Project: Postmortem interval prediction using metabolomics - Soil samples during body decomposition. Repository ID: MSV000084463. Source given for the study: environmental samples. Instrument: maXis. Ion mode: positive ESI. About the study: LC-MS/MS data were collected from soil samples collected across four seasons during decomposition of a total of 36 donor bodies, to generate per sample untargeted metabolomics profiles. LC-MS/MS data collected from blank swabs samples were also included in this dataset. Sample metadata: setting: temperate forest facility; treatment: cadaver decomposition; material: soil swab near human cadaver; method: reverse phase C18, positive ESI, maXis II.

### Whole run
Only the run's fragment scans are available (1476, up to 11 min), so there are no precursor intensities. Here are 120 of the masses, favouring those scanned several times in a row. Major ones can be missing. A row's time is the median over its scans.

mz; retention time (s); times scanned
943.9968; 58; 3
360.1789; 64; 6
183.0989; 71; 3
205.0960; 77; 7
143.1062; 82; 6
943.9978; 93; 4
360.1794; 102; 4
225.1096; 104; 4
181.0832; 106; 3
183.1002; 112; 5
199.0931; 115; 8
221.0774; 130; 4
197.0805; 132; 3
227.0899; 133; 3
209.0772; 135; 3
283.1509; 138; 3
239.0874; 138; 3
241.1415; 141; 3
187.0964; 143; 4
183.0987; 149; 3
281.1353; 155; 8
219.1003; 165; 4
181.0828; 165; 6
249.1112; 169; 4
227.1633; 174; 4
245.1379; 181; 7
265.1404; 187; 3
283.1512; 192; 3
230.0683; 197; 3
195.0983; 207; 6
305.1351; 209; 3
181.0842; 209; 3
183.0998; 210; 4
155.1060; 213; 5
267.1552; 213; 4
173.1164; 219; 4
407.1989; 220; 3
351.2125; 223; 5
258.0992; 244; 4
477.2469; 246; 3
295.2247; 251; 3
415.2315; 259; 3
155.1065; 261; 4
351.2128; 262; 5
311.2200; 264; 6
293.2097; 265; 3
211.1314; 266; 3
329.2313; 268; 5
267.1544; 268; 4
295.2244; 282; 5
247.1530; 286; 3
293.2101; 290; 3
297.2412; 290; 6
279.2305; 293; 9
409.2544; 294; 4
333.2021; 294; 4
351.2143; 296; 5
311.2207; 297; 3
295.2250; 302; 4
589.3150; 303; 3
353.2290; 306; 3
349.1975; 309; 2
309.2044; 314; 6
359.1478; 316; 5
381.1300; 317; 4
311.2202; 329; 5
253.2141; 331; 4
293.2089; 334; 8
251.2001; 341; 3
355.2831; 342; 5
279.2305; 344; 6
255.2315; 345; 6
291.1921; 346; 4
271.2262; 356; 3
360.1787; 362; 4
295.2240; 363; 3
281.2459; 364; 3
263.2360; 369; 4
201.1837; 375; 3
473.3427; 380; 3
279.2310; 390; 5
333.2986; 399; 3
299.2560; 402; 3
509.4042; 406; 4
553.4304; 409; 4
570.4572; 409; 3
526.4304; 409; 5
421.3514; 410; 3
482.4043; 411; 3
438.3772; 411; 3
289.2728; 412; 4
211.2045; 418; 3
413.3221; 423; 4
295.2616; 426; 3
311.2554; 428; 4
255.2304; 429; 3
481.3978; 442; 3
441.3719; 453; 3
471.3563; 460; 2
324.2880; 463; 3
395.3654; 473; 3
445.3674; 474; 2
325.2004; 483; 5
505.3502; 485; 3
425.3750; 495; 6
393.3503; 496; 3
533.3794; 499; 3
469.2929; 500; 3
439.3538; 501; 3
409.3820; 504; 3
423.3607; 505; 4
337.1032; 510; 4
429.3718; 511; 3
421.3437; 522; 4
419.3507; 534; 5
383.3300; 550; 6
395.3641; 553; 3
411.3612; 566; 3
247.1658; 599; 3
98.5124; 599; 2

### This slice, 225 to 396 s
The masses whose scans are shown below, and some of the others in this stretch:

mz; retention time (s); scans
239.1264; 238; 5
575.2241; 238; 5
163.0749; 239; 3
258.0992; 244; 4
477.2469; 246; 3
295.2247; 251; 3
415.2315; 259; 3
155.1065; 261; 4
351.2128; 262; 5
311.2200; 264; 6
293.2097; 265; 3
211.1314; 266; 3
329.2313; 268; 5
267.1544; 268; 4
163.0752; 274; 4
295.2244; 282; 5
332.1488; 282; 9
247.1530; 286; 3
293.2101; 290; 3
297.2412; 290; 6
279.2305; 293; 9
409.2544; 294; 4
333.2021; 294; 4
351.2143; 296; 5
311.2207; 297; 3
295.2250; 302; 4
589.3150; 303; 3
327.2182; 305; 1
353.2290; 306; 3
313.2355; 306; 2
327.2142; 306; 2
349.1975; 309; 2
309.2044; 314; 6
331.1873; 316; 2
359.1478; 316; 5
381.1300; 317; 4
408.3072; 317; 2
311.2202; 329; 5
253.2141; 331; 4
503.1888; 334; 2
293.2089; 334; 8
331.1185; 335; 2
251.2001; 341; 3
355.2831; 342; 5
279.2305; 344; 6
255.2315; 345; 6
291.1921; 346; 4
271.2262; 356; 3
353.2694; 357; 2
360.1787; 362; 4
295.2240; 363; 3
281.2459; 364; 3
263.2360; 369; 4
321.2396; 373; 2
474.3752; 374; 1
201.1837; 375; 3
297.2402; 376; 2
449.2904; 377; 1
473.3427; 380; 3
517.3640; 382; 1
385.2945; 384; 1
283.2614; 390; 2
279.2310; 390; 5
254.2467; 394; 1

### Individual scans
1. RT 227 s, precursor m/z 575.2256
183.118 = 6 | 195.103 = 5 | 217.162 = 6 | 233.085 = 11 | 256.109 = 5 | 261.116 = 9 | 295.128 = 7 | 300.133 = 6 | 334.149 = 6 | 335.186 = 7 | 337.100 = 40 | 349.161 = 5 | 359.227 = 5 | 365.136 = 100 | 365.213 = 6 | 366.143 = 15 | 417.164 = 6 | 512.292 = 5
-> C31H36NaO9+; most likely C31H36O9 as [M+Na]+. No structure assigned. A better scan would help confirm this.
Peak assignments:
417.164 = C24H26NaO5+
295.128 = C17H20NaO3+
195.103 = C11H15O3+
183.118 = C14H15+

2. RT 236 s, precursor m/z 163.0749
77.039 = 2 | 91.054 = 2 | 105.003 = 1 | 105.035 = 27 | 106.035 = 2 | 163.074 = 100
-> The ion is C10H11O2+. May be an in-source fragment.
Peak assignments:
163.074 = C10H11O2+ precursor
105.035 = C7H5O+ loss of C3H6O
91.054 = C7H7+ loss of C3H4O2
77.039 = C6H5+ loss of C4H6O2

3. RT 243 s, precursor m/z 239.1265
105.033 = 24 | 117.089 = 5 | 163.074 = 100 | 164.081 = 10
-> C13H19O4+; most likely C13H18O4 as [M+H]+. No structure assigned.
Peak assignments:
163.074 = C10H11O2+ loss of C3H8O2
105.033 = C7H5O+

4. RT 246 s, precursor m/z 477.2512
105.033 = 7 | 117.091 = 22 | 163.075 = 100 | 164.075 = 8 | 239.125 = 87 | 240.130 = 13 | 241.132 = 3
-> The ion is C26H37O8+.
Peak assignments:
239.125 = C13H19O4+
163.075 = C10H11O2+
117.091 = C6H13O2+
105.033 = C7H5O+

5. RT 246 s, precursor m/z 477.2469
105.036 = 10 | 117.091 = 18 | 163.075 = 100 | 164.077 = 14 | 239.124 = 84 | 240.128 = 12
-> C26H37O8+; most likely C13H18O4 as [2M+H]+. No structure assigned. This ion alone may not settle the call.
Peak assignments:
163.075 = C10H11O2+
117.091 = C6H13O2+

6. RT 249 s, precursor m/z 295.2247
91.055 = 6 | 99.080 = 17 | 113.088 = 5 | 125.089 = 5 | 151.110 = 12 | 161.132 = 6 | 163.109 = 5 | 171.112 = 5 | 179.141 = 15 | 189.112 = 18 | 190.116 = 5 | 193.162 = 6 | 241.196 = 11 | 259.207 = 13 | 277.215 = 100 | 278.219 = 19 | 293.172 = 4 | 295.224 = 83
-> C18H31O3+; most likely C18H30O3 as [M+H]+. No structure assigned.
Peak assignments:
295.224 = C18H31O3+ precursor
277.215 = C18H29O2+ loss of H2O
259.207 = C18H27O+ loss of 2 H2O
241.196 = C18H25+ loss of 3 H2O
161.132 = C12H17+
99.080 = C6H11O+
91.055 = C7H7+

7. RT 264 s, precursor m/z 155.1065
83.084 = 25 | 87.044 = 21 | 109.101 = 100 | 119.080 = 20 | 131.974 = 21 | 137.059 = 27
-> The ion is C9H15O2+.
Possible structures for C9H14O2 [M+H]+ (probability):
0.10 1,2-dimethylcyclohex-3-ene-1-carboxylic acid, CC1C=CCCC1(C)C(=O)O
0.90 not listed
Peak assignments:
109.101 = C8H13+ loss of CH2O2
87.044 = C4H7O2+ loss of C5H8
83.084 = C6H11+ loss of C3H4O2

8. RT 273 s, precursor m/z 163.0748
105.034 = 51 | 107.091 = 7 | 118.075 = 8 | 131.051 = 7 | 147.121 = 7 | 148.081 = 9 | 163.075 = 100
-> The ion is C10H11O2+. May be an in-source fragment.
Peak assignments:
163.075 = C10H11O2+ precursor
131.051 = C9H7O+ loss of CH4O
105.034 = C7H5O+ loss of C3H6O

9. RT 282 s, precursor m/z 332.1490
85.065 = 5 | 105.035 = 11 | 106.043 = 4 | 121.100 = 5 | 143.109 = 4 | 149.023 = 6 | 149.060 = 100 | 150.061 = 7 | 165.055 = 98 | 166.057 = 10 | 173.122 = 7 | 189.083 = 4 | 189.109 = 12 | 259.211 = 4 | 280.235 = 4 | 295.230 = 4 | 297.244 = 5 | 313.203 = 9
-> The ion is C18H22NO5+.
Peak assignments:
165.055 = C9H9O3+
149.060 = C9H9O2+
149.023 = C8H5O3+
121.100 = C9H13+
105.035 = C7H5O+
85.065 = C5H9O+

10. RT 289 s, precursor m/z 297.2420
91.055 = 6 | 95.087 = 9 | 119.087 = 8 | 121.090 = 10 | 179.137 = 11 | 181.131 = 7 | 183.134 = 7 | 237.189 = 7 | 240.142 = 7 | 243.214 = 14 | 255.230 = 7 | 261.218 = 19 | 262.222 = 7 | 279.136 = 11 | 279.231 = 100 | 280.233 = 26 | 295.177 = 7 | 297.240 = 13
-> The ion is C18H33O3+.
Peak assignments:
297.240 = C18H33O3+ precursor
279.231 = C18H31O2+ loss of H2O
255.230 = C16H31O2+ loss of C2H2O
119.087 = C9H11+
95.087 = C7H11+
91.055 = C7H7+

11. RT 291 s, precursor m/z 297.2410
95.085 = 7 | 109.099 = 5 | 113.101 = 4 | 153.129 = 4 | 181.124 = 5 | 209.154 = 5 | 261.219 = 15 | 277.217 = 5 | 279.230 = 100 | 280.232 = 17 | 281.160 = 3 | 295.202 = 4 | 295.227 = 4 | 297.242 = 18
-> C18H33O3+; most likely C18H32O3 as [M+H]+. No structure assigned.
Peak assignments:
297.242 = C18H33O3+ precursor
279.230 = C18H31O2+ loss of H2O
261.219 = C18H29O+ loss of 2 H2O
209.154 = C13H21O2+ loss of C5H12O
181.124 = C11H17O2+
95.085 = C7H11+

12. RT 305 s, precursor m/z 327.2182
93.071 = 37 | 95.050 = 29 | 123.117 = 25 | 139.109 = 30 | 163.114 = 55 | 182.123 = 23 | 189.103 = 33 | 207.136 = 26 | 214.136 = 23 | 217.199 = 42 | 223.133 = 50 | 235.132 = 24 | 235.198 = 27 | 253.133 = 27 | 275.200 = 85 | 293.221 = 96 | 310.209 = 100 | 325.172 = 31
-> Tentative composition C18H31O5+. A better scan would help confirm this. Some main peaks are unassigned, so the spectrum may be mixed.

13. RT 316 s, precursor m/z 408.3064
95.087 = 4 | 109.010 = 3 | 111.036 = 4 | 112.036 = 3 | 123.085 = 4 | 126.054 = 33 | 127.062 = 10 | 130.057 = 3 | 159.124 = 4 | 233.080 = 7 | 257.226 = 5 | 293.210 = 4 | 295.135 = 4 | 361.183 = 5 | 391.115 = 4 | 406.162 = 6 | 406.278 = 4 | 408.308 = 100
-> By mass alone: 95.087 C7H11+.

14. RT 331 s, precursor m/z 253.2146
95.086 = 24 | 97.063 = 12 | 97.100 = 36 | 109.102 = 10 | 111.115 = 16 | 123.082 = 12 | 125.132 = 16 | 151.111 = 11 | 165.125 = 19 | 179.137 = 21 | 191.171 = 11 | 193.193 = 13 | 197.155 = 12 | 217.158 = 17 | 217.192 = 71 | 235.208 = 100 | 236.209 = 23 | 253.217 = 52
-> The ion is C16H29O2+.
Peak assignments:
253.217 = C16H29O2+ precursor
235.208 = C16H27O+ loss of H2O
197.155 = C12H21O2+ loss of C4H8
193.193 = C14H25+ loss of C2H4O2
151.111 = C10H15O+
125.132 = C9H17+
123.082 = C8H11O+
109.102 = C8H13+
97.100 = C7H13+
97.063 = C6H9O+
95.086 = C7H11+

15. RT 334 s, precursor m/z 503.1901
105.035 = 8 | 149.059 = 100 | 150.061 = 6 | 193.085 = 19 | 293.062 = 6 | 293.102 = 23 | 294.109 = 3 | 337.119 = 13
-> C26H31O10+; most likely C26H30O10 as [M+H]+. No structure assigned.
Possible structures for C26H30O10 [M+H]+ (probability):
0.22 O=C(CCC(=O)OCCOCCOC(=O)c1ccccc1)OCCOCCOC(=O)c1ccccc1 (in silico)
0.78 not listed
Peak assignments:
337.119 = C24H17O2+
293.102 = C15H17O6+
193.085 = C11H13O3+
149.059 = C9H9O2+
105.035 = C7H5O+

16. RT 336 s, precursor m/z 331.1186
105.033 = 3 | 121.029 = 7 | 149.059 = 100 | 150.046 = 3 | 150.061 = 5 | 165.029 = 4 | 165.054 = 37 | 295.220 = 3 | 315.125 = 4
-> C18H19O6+; most likely C18H18O6 as [M+H]+. No structure assigned.
Possible structures for C18H18O6 [M+H]+ (probability):
0.08 O=C(OCCOCCOC(=O)c1ccc(O)cc1)c1ccccc1 (in silico)
0.05 O=C(OCCOCCOC(=O)c1ccccc1O)c1ccccc1 (in silico)
0.87 not listed
Peak assignments:
165.054 = C9H9O3+
149.059 = C9H9O2+
121.029 = C7H5O2+

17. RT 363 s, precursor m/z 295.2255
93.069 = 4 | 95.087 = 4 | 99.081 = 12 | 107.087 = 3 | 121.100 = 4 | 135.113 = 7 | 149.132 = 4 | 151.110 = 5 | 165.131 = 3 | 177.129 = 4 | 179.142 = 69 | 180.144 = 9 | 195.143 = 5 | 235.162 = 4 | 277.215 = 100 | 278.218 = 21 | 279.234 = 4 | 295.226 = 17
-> [M+H]+ of FA 18:3;O, C18H30O3; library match, given at the level the spectrum supports. The places of the oxygens and of any double bond are not determined.
Peak assignments:
295.226 = C18H31O3+ precursor
277.215 = C18H29O2+ loss of H2O
179.142 = C12H19O+
177.129 = C12H17O+
149.132 = C11H17+
121.100 = C9H13+
107.087 = C8H11+
99.081 = C6H11O+
95.087 = C7H11+
93.069 = C7H9+

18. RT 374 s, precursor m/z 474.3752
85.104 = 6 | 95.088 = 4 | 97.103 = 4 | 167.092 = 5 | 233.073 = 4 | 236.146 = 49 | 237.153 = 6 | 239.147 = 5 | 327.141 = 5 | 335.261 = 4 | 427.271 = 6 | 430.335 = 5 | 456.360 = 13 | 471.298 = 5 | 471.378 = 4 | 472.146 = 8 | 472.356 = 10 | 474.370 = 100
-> By mass alone: 97.103 C7H13+.

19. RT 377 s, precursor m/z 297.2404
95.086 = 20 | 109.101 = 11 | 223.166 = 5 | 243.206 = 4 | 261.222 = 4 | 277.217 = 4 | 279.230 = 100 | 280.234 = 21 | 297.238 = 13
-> The ion is C18H33O3+.
Peak assignments:
279.230 = C18H31O2+ loss of H2O
109.101 = C8H13+
95.086 = C7H11+

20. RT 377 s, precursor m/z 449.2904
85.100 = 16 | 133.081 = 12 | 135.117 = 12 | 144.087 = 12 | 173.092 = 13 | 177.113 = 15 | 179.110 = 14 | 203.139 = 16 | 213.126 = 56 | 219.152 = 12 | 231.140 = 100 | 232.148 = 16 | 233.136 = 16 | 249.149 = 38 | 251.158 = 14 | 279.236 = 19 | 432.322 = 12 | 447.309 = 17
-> By mass alone: 135.117 C10H15+, 85.100 C6H13+.

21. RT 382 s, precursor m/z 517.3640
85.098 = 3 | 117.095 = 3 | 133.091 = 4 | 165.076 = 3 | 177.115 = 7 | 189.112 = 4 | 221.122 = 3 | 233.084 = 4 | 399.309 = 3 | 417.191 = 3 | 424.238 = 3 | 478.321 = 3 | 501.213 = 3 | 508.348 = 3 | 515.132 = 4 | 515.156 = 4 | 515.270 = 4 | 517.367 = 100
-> Tentative composition C26H54NaO8+. This ion alone may not settle the call.

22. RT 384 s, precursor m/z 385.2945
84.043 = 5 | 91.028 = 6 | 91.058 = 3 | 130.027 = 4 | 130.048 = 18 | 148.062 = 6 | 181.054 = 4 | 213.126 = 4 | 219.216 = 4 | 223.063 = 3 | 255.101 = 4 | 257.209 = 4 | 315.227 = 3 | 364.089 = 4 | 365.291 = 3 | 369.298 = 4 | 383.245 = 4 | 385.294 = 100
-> Mass differences fit HF to 365.291.

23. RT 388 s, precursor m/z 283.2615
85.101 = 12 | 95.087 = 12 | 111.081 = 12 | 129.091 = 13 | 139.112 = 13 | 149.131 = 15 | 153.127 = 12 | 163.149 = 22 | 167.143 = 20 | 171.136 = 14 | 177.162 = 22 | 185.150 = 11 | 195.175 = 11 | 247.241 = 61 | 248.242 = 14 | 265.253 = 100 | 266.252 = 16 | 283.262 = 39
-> The ion is C18H35O2+.
Peak assignments:
283.262 = C18H35O2+ precursor
265.253 = C18H33O+ loss of H2O
247.241 = C18H31+ loss of 2 H2O
195.175 = C13H23O+ loss of C5H12O
171.136 = C10H19O2+
167.143 = C11H19O+
153.127 = C10H17O+
149.131 = C11H17+
139.112 = C9H15O+
129.091 = C7H13O2+
111.081 = C7H11O+
95.087 = C7H11+
85.101 = C6H13+

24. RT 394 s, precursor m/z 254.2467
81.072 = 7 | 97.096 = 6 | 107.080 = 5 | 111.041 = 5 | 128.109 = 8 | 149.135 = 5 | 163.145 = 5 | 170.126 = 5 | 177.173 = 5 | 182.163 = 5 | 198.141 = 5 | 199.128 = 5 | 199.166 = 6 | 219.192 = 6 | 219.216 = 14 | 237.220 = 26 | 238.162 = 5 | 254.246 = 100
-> Tentative composition C16H32NO+.

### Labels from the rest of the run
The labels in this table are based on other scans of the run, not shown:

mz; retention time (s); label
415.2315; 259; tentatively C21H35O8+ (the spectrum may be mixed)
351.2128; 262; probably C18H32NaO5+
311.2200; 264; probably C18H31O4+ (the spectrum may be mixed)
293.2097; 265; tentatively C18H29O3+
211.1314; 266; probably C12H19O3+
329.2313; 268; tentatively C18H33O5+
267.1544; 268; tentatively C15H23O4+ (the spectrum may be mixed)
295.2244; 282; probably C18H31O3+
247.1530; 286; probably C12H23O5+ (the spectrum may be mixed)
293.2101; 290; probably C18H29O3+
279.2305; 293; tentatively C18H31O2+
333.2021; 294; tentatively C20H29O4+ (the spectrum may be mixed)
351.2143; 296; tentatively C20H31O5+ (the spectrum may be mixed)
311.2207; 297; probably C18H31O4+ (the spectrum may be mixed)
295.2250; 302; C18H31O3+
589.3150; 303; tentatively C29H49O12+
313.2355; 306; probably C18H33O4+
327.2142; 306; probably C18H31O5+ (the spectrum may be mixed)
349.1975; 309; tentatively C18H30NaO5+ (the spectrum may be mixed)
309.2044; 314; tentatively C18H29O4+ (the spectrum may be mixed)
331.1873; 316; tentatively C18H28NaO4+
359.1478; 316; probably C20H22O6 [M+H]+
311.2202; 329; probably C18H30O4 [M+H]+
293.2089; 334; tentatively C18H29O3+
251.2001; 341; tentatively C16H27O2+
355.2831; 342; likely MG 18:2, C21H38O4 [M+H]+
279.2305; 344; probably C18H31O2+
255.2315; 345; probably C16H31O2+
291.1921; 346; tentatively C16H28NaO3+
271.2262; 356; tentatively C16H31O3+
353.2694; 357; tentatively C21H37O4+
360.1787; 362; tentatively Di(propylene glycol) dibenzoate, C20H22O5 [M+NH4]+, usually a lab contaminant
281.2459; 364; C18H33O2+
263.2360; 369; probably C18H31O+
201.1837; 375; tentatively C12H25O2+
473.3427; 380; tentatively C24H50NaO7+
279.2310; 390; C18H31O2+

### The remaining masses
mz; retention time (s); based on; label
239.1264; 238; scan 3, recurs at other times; probably C13H18O4 [M+H]+ (perhaps background, or a peak's tail)
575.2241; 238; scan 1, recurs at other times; probably C31H36O9 [M+Na]+ (perhaps background, or a peak's tail)
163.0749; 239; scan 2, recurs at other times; C10H11O2+ (perhaps background, or a peak's tail)
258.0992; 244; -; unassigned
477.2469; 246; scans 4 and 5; probably C13H18O4 [2M+H]+
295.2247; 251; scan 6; probably C18H30O3 [M+H]+
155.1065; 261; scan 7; C9H15O2+
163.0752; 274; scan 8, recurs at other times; C10H11O2+ (perhaps background, or a peak's tail)
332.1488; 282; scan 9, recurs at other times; C18H22NO5+ (perhaps background, or a peak's tail)
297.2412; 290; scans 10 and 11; probably C18H32O3 [M+H]+
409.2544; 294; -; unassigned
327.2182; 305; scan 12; tentatively C18H31O5+ (the spectrum may be mixed)
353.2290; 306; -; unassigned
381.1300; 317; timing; probably [M+Na]+ of the molecule that gives 359.1478 (C20H22O6)
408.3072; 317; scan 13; unassigned
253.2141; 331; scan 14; C16H29O2+
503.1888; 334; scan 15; probably C26H30O10 [M+H]+
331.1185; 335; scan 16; probably C18H18O6 [M+H]+
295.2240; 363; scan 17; putatively FA 18:3;O, C18H30O3 [M+H]+
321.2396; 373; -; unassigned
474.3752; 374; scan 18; unassigned
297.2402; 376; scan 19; C18H33O3+
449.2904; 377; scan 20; unassigned
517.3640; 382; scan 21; tentatively C26H54NaO8+
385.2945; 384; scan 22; unassigned
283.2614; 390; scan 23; C18H35O2+
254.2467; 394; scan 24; tentatively C16H32NO+

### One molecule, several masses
- At 316 s, 2 masses probably come from one molecule, C20H22O6: 359.1478 [M+H]+ and 381.1300 [M+Na]+.